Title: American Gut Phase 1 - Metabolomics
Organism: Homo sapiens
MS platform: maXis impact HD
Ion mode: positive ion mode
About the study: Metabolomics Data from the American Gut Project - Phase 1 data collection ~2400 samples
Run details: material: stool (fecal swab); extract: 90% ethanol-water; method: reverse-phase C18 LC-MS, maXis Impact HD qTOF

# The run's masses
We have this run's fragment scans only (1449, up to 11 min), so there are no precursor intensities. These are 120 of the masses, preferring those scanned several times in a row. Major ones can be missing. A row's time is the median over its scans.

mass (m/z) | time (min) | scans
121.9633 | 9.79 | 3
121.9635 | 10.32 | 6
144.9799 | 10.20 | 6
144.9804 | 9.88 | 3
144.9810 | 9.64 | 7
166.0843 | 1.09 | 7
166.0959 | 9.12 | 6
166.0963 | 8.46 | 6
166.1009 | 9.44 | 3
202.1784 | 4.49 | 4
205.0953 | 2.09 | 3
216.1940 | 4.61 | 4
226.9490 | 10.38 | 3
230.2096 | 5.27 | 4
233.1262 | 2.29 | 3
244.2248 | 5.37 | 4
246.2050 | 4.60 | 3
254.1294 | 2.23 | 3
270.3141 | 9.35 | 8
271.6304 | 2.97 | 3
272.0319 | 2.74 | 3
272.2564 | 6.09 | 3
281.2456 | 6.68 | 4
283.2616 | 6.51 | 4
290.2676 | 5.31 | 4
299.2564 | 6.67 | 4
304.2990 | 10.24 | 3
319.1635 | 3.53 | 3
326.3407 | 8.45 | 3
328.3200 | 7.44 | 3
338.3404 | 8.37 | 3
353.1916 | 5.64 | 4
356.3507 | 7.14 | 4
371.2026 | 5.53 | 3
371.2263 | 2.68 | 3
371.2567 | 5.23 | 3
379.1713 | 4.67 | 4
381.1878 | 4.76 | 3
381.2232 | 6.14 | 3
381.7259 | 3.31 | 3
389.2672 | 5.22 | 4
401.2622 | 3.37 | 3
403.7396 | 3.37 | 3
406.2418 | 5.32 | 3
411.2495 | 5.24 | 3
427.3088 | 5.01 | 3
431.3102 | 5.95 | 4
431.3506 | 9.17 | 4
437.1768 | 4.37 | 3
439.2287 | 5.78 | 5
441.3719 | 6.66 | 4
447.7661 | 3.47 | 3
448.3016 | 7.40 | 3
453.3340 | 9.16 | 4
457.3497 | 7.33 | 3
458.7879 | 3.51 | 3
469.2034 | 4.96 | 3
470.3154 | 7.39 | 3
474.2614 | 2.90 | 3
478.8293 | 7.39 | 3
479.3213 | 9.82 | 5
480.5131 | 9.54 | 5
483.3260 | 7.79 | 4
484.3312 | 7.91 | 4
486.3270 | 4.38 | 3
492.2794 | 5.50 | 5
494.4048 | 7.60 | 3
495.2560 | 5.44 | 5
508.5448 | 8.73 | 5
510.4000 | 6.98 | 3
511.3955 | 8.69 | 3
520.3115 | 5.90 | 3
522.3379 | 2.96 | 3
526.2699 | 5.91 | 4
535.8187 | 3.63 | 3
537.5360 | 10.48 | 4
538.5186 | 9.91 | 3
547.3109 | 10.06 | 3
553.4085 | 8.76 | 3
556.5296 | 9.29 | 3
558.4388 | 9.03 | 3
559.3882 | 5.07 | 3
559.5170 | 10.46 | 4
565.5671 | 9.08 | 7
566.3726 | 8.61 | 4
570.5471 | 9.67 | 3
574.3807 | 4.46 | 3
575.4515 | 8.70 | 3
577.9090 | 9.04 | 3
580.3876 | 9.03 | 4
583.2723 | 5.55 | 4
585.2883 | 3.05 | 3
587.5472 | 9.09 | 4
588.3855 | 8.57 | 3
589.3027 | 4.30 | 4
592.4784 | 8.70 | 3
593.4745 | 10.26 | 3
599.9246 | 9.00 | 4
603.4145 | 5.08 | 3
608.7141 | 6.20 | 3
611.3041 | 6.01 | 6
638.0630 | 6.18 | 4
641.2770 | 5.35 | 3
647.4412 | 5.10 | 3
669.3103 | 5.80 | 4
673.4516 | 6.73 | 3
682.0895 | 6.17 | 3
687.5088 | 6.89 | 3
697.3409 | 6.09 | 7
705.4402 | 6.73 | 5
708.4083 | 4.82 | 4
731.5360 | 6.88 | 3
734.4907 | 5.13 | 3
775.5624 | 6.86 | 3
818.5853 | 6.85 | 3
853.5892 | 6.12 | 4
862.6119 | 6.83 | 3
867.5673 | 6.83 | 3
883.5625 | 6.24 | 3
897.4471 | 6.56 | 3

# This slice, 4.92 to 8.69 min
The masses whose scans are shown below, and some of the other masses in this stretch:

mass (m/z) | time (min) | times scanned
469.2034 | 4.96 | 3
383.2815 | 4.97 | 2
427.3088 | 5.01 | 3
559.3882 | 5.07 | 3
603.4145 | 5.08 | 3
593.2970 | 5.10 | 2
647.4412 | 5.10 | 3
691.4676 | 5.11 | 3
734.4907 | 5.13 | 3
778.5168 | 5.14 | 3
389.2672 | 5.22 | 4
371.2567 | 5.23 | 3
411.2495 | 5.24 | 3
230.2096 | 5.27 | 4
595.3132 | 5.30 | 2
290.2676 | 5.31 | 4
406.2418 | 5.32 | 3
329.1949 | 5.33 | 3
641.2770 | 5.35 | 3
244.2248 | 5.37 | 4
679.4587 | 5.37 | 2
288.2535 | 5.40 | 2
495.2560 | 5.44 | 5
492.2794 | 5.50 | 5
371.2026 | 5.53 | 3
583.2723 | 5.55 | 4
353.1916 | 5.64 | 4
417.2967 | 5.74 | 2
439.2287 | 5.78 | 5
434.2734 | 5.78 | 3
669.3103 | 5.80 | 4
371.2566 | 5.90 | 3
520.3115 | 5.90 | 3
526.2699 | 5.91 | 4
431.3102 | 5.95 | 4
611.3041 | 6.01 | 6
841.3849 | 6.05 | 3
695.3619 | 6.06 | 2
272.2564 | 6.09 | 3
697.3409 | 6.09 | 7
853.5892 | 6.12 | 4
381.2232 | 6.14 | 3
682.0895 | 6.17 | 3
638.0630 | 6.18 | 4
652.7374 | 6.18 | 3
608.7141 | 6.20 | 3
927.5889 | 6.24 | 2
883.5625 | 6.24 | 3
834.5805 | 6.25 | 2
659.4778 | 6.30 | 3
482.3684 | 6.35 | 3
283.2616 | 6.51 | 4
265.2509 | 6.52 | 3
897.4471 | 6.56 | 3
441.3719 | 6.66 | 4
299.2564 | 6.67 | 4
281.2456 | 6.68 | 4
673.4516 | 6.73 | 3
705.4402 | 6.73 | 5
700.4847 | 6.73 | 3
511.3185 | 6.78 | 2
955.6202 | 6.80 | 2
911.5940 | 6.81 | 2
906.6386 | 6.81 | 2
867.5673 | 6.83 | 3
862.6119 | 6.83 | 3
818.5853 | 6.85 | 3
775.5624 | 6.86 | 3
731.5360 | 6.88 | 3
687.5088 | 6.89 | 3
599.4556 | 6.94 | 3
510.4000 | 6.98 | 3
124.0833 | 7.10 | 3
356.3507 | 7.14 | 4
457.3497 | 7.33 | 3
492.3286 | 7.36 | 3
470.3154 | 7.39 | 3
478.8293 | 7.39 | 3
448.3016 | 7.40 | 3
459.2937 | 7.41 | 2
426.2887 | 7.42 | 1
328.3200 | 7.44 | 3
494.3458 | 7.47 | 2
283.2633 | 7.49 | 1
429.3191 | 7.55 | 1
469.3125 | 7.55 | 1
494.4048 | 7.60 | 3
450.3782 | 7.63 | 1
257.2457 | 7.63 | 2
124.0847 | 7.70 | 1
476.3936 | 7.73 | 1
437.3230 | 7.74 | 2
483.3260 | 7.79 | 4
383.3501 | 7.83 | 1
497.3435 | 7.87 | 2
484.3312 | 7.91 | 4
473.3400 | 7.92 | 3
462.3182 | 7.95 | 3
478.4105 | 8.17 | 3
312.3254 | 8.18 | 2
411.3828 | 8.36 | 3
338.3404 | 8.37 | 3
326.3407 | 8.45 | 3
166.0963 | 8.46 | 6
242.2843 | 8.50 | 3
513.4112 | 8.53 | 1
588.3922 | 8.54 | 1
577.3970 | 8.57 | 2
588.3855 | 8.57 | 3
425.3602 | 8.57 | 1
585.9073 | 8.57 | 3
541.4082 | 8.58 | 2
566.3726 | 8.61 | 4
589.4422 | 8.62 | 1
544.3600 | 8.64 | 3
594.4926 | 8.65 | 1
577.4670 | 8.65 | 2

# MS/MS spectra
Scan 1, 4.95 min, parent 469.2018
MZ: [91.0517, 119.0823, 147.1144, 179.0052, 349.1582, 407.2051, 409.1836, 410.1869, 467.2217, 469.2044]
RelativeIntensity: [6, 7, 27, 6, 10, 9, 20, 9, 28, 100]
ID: Ion formula probably C21H34NaO10+. This scan alone may not settle the call.

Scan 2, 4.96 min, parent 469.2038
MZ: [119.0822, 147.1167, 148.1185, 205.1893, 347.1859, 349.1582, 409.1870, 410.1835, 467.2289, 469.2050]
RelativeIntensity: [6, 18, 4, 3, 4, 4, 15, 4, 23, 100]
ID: Composition C21H34NaO10+; not identified further. This scan alone may not settle the call.

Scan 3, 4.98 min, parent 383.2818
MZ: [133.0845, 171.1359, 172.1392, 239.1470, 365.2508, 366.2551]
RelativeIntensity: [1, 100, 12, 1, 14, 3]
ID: Formula candidates: C23H35N4O+, score 0.32; C20H39N4OS+, score 0.11.

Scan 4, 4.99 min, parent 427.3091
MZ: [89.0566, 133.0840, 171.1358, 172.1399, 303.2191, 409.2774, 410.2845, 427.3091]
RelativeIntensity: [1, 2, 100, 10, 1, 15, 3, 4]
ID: Formula candidates: C22H43N4O2S+, score 0.19; C25H39N4O2+, score 0.12.

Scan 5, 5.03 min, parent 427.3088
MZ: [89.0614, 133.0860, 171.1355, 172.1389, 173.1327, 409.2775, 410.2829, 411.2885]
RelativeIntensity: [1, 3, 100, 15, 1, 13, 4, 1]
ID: Formula candidates: C22H43N4O2S+, score 0.15.

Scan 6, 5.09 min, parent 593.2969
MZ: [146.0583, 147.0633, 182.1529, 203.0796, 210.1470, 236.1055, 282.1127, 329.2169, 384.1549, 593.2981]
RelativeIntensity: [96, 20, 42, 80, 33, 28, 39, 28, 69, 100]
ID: Assigned product ions: 384.1549 C20H22N3O5+, 329.2169 C15H29N4O4+, 282.1127 C17H16NO3+, 236.1055 C16H14NO+, 182.1529 C11H20NO+. Ion formula probably C32H41N4O7+.

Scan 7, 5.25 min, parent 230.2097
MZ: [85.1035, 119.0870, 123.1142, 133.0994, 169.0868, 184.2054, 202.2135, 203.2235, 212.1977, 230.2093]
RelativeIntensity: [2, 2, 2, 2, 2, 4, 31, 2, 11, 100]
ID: Precursor loses H2O to 212.1977, CO to 202.2135.

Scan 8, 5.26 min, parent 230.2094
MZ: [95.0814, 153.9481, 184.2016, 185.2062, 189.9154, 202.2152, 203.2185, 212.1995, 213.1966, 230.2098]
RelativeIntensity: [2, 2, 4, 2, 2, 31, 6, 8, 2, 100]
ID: Precursor loses H2O to 212.1995, CO to 202.2152.

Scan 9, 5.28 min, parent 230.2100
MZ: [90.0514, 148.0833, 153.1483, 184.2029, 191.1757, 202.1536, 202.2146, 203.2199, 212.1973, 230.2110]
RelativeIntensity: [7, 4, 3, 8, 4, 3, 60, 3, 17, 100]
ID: Precursor loses CO to 202.2146. Ion formula probably C13H28NO2+. This scan alone may not settle the call.

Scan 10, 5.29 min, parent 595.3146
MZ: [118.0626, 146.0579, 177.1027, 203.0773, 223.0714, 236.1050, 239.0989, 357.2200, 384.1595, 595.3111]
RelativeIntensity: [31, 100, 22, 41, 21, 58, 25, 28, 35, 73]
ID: Unassigned.

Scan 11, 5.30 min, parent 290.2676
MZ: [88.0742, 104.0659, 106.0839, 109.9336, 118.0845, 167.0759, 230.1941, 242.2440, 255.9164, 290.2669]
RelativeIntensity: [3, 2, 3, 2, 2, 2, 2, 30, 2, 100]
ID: Composition C16H36NO3+; not identified further. This scan alone may not settle the call.

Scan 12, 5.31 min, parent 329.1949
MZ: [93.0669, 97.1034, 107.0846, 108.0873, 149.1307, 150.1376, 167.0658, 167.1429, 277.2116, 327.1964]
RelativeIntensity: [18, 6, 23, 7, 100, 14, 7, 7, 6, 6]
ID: Precursor loses C6H12O6 to 149.1307. Ion formula probably C17H29O6+. This scan alone may not settle the call. Some main peaks are unassigned, so the spectrum may be mixed.

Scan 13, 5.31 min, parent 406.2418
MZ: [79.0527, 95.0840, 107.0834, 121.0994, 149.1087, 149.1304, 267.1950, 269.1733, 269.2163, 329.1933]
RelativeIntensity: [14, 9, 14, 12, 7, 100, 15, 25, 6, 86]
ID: Ion formula probably C19H36NO8+. This scan alone may not settle the call. Some main peaks are unassigned, so the spectrum may be mixed.

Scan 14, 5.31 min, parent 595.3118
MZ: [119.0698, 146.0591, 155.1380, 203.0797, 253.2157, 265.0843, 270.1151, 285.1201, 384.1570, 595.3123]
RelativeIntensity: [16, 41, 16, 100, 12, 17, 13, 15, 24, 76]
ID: Small ions: 119.0698 C5H11O3+.

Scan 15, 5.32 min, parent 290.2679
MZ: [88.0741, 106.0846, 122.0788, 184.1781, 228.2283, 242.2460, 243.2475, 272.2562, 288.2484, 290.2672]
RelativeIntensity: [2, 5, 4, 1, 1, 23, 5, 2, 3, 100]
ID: Ion C16H36NO3+, likely [M+H]+ of C16H35NO3; structure open. This scan alone may not settle the call.

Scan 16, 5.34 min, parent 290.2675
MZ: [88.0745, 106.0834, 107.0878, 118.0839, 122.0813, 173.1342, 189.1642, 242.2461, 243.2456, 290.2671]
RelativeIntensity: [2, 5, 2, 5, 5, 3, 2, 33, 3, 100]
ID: Composition C16H36NO3+; not identified further. This scan alone may not settle the call.

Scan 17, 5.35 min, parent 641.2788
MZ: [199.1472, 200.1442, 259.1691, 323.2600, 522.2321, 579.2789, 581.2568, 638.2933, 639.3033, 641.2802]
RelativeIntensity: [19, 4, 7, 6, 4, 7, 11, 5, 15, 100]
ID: Precursor loses C2H4O2 to 581.2568. Ion formula probably C29H46NaO14+. This scan alone may not settle the call.

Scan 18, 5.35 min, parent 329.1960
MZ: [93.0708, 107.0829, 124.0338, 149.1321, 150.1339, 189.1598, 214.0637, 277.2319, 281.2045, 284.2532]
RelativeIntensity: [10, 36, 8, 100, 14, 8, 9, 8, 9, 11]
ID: Precursor loses C6H12O6 to 149.1321. Ion C17H29O6+, likely [M+H]+ of C17H28O6; structure open. This scan alone may not settle the call.

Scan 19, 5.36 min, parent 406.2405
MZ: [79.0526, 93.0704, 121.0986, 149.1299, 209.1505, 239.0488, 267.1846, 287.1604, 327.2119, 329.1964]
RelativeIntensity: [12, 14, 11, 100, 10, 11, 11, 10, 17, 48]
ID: Ion formula probably C19H36NO8+. This scan alone may not settle the call. Some main peaks are unassigned, so the spectrum may be mixed.

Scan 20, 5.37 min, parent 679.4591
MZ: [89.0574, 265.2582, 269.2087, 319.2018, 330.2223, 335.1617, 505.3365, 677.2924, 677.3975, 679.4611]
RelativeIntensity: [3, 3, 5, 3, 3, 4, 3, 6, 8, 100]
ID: Ion formula probably C33H68NaO12+. This ion alone may not settle the call.

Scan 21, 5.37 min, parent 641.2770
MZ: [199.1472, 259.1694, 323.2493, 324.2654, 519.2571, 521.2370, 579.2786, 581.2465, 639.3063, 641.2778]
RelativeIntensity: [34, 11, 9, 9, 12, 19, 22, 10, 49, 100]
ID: Ion formula probably C29H46NaO14+. This scan alone may not settle the call.

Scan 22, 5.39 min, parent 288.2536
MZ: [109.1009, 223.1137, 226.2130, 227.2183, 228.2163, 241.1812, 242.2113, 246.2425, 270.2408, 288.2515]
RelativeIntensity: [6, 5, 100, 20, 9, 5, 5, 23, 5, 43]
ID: Precursor loses C2H2O to 246.2425. Composition C16H34NO3+; not identified further. This scan alone may not settle the call. Some main peaks are unassigned, so the spectrum may be mixed.

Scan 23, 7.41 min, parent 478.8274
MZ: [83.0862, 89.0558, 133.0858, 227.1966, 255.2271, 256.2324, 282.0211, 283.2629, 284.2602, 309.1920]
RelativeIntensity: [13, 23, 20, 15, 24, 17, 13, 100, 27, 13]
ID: Small ions: 83.0862 C6H11+.

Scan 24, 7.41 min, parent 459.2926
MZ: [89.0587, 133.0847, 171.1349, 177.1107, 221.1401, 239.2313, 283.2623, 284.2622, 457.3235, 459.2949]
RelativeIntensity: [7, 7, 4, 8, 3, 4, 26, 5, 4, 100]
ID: Ion formula probably C24H43O8+. This scan alone may not settle the call.

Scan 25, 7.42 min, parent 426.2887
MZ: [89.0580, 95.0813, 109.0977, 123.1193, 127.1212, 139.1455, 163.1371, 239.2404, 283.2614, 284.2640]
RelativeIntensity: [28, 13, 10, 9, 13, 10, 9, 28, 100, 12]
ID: Unknown.

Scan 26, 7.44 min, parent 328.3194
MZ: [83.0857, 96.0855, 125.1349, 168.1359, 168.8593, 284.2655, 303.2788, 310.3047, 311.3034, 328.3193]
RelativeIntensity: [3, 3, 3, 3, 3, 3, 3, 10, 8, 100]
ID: Composition C20H42NO2+; not identified further. This scan alone may not settle the call.

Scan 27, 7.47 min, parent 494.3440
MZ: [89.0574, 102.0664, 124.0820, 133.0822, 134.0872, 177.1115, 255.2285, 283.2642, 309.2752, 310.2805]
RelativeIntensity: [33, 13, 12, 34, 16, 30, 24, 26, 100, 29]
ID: Ion formula probably C28H48NO6+. This scan alone may not settle the call. Some main peaks are unassigned, so the spectrum may be mixed.

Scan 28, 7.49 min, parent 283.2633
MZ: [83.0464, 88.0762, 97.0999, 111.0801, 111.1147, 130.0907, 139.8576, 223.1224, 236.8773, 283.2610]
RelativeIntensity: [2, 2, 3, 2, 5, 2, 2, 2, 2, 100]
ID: Composition C18H35O2+; not identified further. This scan alone may not settle the call.

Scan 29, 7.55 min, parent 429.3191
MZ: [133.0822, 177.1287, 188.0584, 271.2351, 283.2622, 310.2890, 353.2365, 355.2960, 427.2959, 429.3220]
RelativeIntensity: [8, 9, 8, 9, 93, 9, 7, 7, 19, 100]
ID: Precursor loses C6H10O4 to 283.2622. Ion formula probably C24H45O6+. This scan alone may not settle the call.

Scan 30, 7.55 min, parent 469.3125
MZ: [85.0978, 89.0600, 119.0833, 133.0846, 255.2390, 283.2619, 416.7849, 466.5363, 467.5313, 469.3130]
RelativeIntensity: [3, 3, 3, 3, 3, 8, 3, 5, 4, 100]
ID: Ion formula probably C24H46NaO7+. This ion alone may not settle the call.

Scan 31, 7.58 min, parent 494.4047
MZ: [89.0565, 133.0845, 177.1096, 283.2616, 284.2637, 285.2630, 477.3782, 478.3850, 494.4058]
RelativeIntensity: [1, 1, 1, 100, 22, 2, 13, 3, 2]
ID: Precursor loses NH3 to 477.3782. Composition C26H56NO7+; not identified further. Some main peaks are unassigned, so the spectrum may be mixed.

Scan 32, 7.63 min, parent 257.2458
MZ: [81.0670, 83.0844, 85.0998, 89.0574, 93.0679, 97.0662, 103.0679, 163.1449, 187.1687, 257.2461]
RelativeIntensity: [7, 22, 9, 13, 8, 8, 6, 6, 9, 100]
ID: Ion formula probably C16H33O2+. This scan alone may not settle the call.

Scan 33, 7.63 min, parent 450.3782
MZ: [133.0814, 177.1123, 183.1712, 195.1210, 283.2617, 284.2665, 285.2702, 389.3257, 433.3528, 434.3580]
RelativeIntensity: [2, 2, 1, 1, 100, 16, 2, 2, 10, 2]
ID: Precursor loses NH3 to 433.3528. Composition C24H52NO6+; not identified further. Some main peaks are unassigned, so the spectrum may be mixed.

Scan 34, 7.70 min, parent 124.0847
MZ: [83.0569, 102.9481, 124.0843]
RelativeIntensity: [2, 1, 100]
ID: Ion formula probably C4H11N3Na+. This scan alone may not settle the call.
Possible structures for C4H11N3 [M+Na]+ (probability): 0.21 2-propylguanidine, CCCN=C(N)N; 0.79 none of these

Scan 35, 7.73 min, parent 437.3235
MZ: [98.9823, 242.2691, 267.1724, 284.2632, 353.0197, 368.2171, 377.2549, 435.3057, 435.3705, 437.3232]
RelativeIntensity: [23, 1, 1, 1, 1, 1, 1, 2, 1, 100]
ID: Ion formula probably C24H46NaO5+. This ion alone may not settle the call.

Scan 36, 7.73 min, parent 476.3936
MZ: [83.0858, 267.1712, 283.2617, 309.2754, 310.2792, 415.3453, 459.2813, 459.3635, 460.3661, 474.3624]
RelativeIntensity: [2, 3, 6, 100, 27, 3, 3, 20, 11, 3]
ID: Composition C26H54NO6+; not identified further. Some main peaks are unassigned, so the spectrum may be mixed.

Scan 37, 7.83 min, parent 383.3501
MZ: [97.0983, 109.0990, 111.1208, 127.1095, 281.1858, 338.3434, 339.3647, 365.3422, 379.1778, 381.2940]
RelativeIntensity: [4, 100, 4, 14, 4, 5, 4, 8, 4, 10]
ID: Composition C24H47O3+; not identified further. This scan alone may not settle the call. Some main peaks are unassigned, so the spectrum may be mixed.

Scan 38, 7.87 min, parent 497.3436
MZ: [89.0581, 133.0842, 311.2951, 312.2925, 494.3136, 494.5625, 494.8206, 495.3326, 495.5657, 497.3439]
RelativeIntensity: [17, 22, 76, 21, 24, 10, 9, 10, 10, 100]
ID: Ion formula probably C26H50NaO7+. This ion alone may not settle the call.

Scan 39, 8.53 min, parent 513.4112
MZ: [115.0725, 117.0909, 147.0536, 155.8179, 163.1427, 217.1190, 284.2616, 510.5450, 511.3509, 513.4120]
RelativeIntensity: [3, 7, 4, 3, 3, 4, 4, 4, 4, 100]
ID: Composition C28H58NaO6+; not identified further. This ion alone may not settle the call.

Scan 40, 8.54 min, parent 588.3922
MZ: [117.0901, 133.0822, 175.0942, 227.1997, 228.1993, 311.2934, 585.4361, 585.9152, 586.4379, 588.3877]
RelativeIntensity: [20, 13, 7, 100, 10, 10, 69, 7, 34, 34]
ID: Ion formula probably C34H54NO7+. This scan alone may not settle the call.

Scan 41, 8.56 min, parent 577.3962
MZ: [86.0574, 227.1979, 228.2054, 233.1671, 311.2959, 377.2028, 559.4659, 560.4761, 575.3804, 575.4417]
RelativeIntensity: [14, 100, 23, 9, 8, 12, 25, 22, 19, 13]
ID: Ion formula probably C30H57O10+. This scan alone may not settle the call. Some main peaks are unassigned, so the spectrum may be mixed.

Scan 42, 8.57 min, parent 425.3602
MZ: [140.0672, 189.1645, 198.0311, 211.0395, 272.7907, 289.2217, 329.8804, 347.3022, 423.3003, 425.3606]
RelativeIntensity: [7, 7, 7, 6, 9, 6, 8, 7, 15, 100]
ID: Ion formula probably C26H49O4+. This scan alone may not settle the call.

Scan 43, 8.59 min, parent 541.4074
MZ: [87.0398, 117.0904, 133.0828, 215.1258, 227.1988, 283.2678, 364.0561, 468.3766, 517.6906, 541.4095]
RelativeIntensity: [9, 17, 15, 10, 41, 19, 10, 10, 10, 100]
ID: Ion formula probably C29H58NaO7+. This ion alone may not settle the call.

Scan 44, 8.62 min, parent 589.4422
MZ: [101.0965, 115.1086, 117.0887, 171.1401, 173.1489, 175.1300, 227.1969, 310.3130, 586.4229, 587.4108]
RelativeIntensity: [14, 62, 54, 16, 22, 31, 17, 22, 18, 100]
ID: Ion formula probably C36H61O6+. This scan alone may not settle the call. Some main peaks are unassigned, so the spectrum may be mixed.

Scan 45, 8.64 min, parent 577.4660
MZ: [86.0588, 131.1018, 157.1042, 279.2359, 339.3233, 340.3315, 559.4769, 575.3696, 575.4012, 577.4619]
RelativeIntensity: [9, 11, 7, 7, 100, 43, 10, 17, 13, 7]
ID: Ion formula probably C32H65O8+.

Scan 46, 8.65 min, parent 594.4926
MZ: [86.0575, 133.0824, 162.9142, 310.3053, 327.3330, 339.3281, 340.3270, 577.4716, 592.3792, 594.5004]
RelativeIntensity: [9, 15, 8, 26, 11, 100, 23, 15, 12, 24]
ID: Ion formula probably C32H68NO8+. This ion alone may not settle the call. Some main peaks are unassigned, so the spectrum may be mixed.

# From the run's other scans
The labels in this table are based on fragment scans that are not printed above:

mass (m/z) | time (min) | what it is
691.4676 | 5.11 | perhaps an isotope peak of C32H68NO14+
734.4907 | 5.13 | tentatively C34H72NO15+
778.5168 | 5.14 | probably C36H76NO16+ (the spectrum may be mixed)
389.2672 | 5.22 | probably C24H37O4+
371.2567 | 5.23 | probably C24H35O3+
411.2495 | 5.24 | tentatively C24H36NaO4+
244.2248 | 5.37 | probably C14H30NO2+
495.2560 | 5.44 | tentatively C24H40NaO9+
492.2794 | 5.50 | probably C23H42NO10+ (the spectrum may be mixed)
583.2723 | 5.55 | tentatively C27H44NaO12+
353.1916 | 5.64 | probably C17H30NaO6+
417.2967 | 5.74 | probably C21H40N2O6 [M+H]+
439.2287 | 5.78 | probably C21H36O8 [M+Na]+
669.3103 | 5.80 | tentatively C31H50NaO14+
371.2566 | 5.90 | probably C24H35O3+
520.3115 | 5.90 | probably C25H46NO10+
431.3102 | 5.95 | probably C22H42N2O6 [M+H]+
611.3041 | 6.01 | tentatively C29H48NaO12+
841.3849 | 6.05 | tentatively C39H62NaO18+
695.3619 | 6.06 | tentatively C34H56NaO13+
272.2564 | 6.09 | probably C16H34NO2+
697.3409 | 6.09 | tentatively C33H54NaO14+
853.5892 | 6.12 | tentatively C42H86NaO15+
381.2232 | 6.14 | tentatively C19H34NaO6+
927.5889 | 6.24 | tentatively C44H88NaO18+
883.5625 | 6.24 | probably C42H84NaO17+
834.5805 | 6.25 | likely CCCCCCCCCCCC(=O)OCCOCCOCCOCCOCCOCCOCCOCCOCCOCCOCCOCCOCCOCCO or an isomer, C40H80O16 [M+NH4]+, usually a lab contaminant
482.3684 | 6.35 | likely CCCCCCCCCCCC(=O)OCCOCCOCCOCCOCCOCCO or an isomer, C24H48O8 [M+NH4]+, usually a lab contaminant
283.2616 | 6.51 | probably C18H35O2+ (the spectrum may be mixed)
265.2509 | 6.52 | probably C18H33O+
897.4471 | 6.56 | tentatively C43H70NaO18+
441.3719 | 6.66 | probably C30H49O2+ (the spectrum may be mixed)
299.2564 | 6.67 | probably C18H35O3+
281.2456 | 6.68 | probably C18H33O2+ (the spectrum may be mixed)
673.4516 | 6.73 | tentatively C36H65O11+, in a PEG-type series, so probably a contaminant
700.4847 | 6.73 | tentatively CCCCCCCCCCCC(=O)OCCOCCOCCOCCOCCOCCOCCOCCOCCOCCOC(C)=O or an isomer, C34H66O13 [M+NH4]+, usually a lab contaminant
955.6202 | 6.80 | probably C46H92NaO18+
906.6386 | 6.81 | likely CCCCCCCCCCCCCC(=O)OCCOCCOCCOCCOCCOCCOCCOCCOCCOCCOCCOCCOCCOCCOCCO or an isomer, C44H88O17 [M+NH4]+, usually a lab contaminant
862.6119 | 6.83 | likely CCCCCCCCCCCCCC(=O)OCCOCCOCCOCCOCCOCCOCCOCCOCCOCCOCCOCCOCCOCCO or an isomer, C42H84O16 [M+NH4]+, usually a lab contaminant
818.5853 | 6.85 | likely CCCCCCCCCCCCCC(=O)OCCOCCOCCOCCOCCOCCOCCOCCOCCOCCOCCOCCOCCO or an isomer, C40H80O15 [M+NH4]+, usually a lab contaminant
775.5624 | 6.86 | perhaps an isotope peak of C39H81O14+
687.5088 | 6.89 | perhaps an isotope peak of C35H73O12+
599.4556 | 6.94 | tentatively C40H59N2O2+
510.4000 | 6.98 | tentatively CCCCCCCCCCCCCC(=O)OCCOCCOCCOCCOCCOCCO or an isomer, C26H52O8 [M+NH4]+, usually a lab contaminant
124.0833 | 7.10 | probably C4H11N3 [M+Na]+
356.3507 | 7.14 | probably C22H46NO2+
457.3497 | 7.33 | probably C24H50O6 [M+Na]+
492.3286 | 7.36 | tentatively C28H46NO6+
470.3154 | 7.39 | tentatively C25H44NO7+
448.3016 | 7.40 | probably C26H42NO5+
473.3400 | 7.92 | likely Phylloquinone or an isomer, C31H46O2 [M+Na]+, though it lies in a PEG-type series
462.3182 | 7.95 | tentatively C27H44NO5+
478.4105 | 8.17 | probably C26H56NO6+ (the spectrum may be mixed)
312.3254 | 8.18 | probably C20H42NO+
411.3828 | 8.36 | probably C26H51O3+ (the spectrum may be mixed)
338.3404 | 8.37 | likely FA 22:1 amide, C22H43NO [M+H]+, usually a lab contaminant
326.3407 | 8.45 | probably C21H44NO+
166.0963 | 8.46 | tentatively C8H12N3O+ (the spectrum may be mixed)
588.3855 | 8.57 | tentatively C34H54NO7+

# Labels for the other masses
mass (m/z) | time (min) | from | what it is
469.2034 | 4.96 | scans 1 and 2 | tentatively C21H34NaO10+
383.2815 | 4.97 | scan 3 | unknown
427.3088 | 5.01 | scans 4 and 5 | unknown
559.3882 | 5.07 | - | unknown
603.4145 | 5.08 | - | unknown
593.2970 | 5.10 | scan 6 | tentatively C32H41N4O7+
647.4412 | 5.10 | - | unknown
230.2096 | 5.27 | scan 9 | tentatively C13H28NO2+
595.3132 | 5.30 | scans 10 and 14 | unknown
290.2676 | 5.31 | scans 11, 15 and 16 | probably C16H35NO3 [M+H]+
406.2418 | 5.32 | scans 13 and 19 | tentatively C19H36NO8+ (the spectrum may be mixed)
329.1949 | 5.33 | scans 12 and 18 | probably C17H28O6 [M+H]+
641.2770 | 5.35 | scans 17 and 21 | tentatively C29H46NaO14+
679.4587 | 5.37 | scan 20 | tentatively C33H68NaO12+
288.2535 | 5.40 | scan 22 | probably C16H34NO3+ (the spectrum may be mixed)
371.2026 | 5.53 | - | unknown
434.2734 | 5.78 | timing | probably [M+NH4]+ of the molecule that gives 439.2287 (C21H36O8)
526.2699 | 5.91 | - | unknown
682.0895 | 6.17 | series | probably a PEG-type polymer or detergent, one of a series 44.026 Da apart in neutral mass
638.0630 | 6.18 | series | probably a PEG-type polymer or detergent, one of a series 44.026 Da apart in neutral mass
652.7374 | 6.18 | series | probably a PEG-type polymer or detergent, one of a series 44.026 Da apart in neutral mass
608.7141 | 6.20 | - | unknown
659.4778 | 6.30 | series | probably a PEG-type polymer or detergent, one of a series 44.026 Da apart in neutral mass
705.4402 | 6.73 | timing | probably [M+Na]+ of the molecule that gives 700.4847 (C34H66O13), usually a lab contaminant
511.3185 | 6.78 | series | probably a PEG-type polymer or detergent, one of a series 44.026 Da apart in neutral mass
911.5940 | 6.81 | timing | probably [M+Na]+ of the molecule that gives 906.6386 (C44H88O17), usually a lab contaminant
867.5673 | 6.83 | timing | probably [M+Na]+ of the molecule that gives 862.6119 (C42H84O16), usually a lab contaminant
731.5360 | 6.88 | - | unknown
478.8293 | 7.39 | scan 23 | unknown
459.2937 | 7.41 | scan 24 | tentatively C24H43O8+
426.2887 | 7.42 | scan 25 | unknown
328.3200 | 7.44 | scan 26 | probably C20H42NO2+
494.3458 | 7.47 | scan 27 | tentatively C28H48NO6+ (the spectrum may be mixed)
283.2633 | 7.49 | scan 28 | probably C18H35O2+
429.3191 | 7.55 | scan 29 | tentatively C24H45O6+
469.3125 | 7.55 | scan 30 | tentatively C24H46NaO7+
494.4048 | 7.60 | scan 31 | probably C26H56NO7+ (the spectrum may be mixed)
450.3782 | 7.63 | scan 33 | probably C24H52NO6+ (the spectrum may be mixed)
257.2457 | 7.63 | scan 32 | tentatively C16H33O2+
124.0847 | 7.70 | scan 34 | tentatively C4H11N3Na+
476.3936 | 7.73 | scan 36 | probably C26H54NO6+ (the spectrum may be mixed)
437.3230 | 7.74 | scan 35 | tentatively C24H46NaO5+
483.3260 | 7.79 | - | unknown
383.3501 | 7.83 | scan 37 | probably C24H47O3+ (the spectrum may be mixed)
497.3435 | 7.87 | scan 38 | tentatively C26H50NaO7+
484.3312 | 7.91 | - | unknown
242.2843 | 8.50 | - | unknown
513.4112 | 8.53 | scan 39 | probably C28H58NaO6+
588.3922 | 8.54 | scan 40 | tentatively C34H54NO7+
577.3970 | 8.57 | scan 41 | tentatively C30H57O10+ (the spectrum may be mixed)
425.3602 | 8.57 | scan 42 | tentatively C26H49O4+
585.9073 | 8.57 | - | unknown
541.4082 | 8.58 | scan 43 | tentatively C29H58NaO7+
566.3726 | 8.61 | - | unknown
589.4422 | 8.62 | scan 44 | tentatively C36H61O6+ (the spectrum may be mixed)
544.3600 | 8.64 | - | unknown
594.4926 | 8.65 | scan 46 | tentatively C32H68NO8+ (the spectrum may be mixed)
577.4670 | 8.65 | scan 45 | tentatively C32H65O8+

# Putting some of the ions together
- At 5.78 min, 2 masses probably come from one molecule, C21H36O8: 439.2287 [M+Na]+ and 434.2734 [M+NH4]+.
- At 6.73 min, 2 masses probably come from one molecule, tentatively CCCCCCCCCCCC(=O)OCCOCCOCCOCCOCCOCCOCCOCCOCCOCCOC(C)=O or an isomer (C34H66O13), usually a lab contaminant: 700.4847 [M+NH4]+ and 705.4402 [M+Na]+.
- At 6.81 min, 2 masses probably come from one molecule, likely CCCCCCCCCCCCCC(=O)OCCOCCOCCOCCOCCOCCOCCOCCOCCOCCOCCOCCOCCOCCOCCO or an isomer (C44H88O17), usually a lab contaminant: 906.6386 [M+NH4]+ and 911.5940 [M+Na]+.
- At 6.83 min, 2 masses probably come from one molecule, likely CCCCCCCCCCCCCC(=O)OCCOCCOCCOCCOCCOCCOCCOCCOCCOCCOCCOCCOCCOCCO or an isomer (C42H84O16), usually a lab contaminant: 862.6119 [M+NH4]+ and 867.5673 [M+Na]+.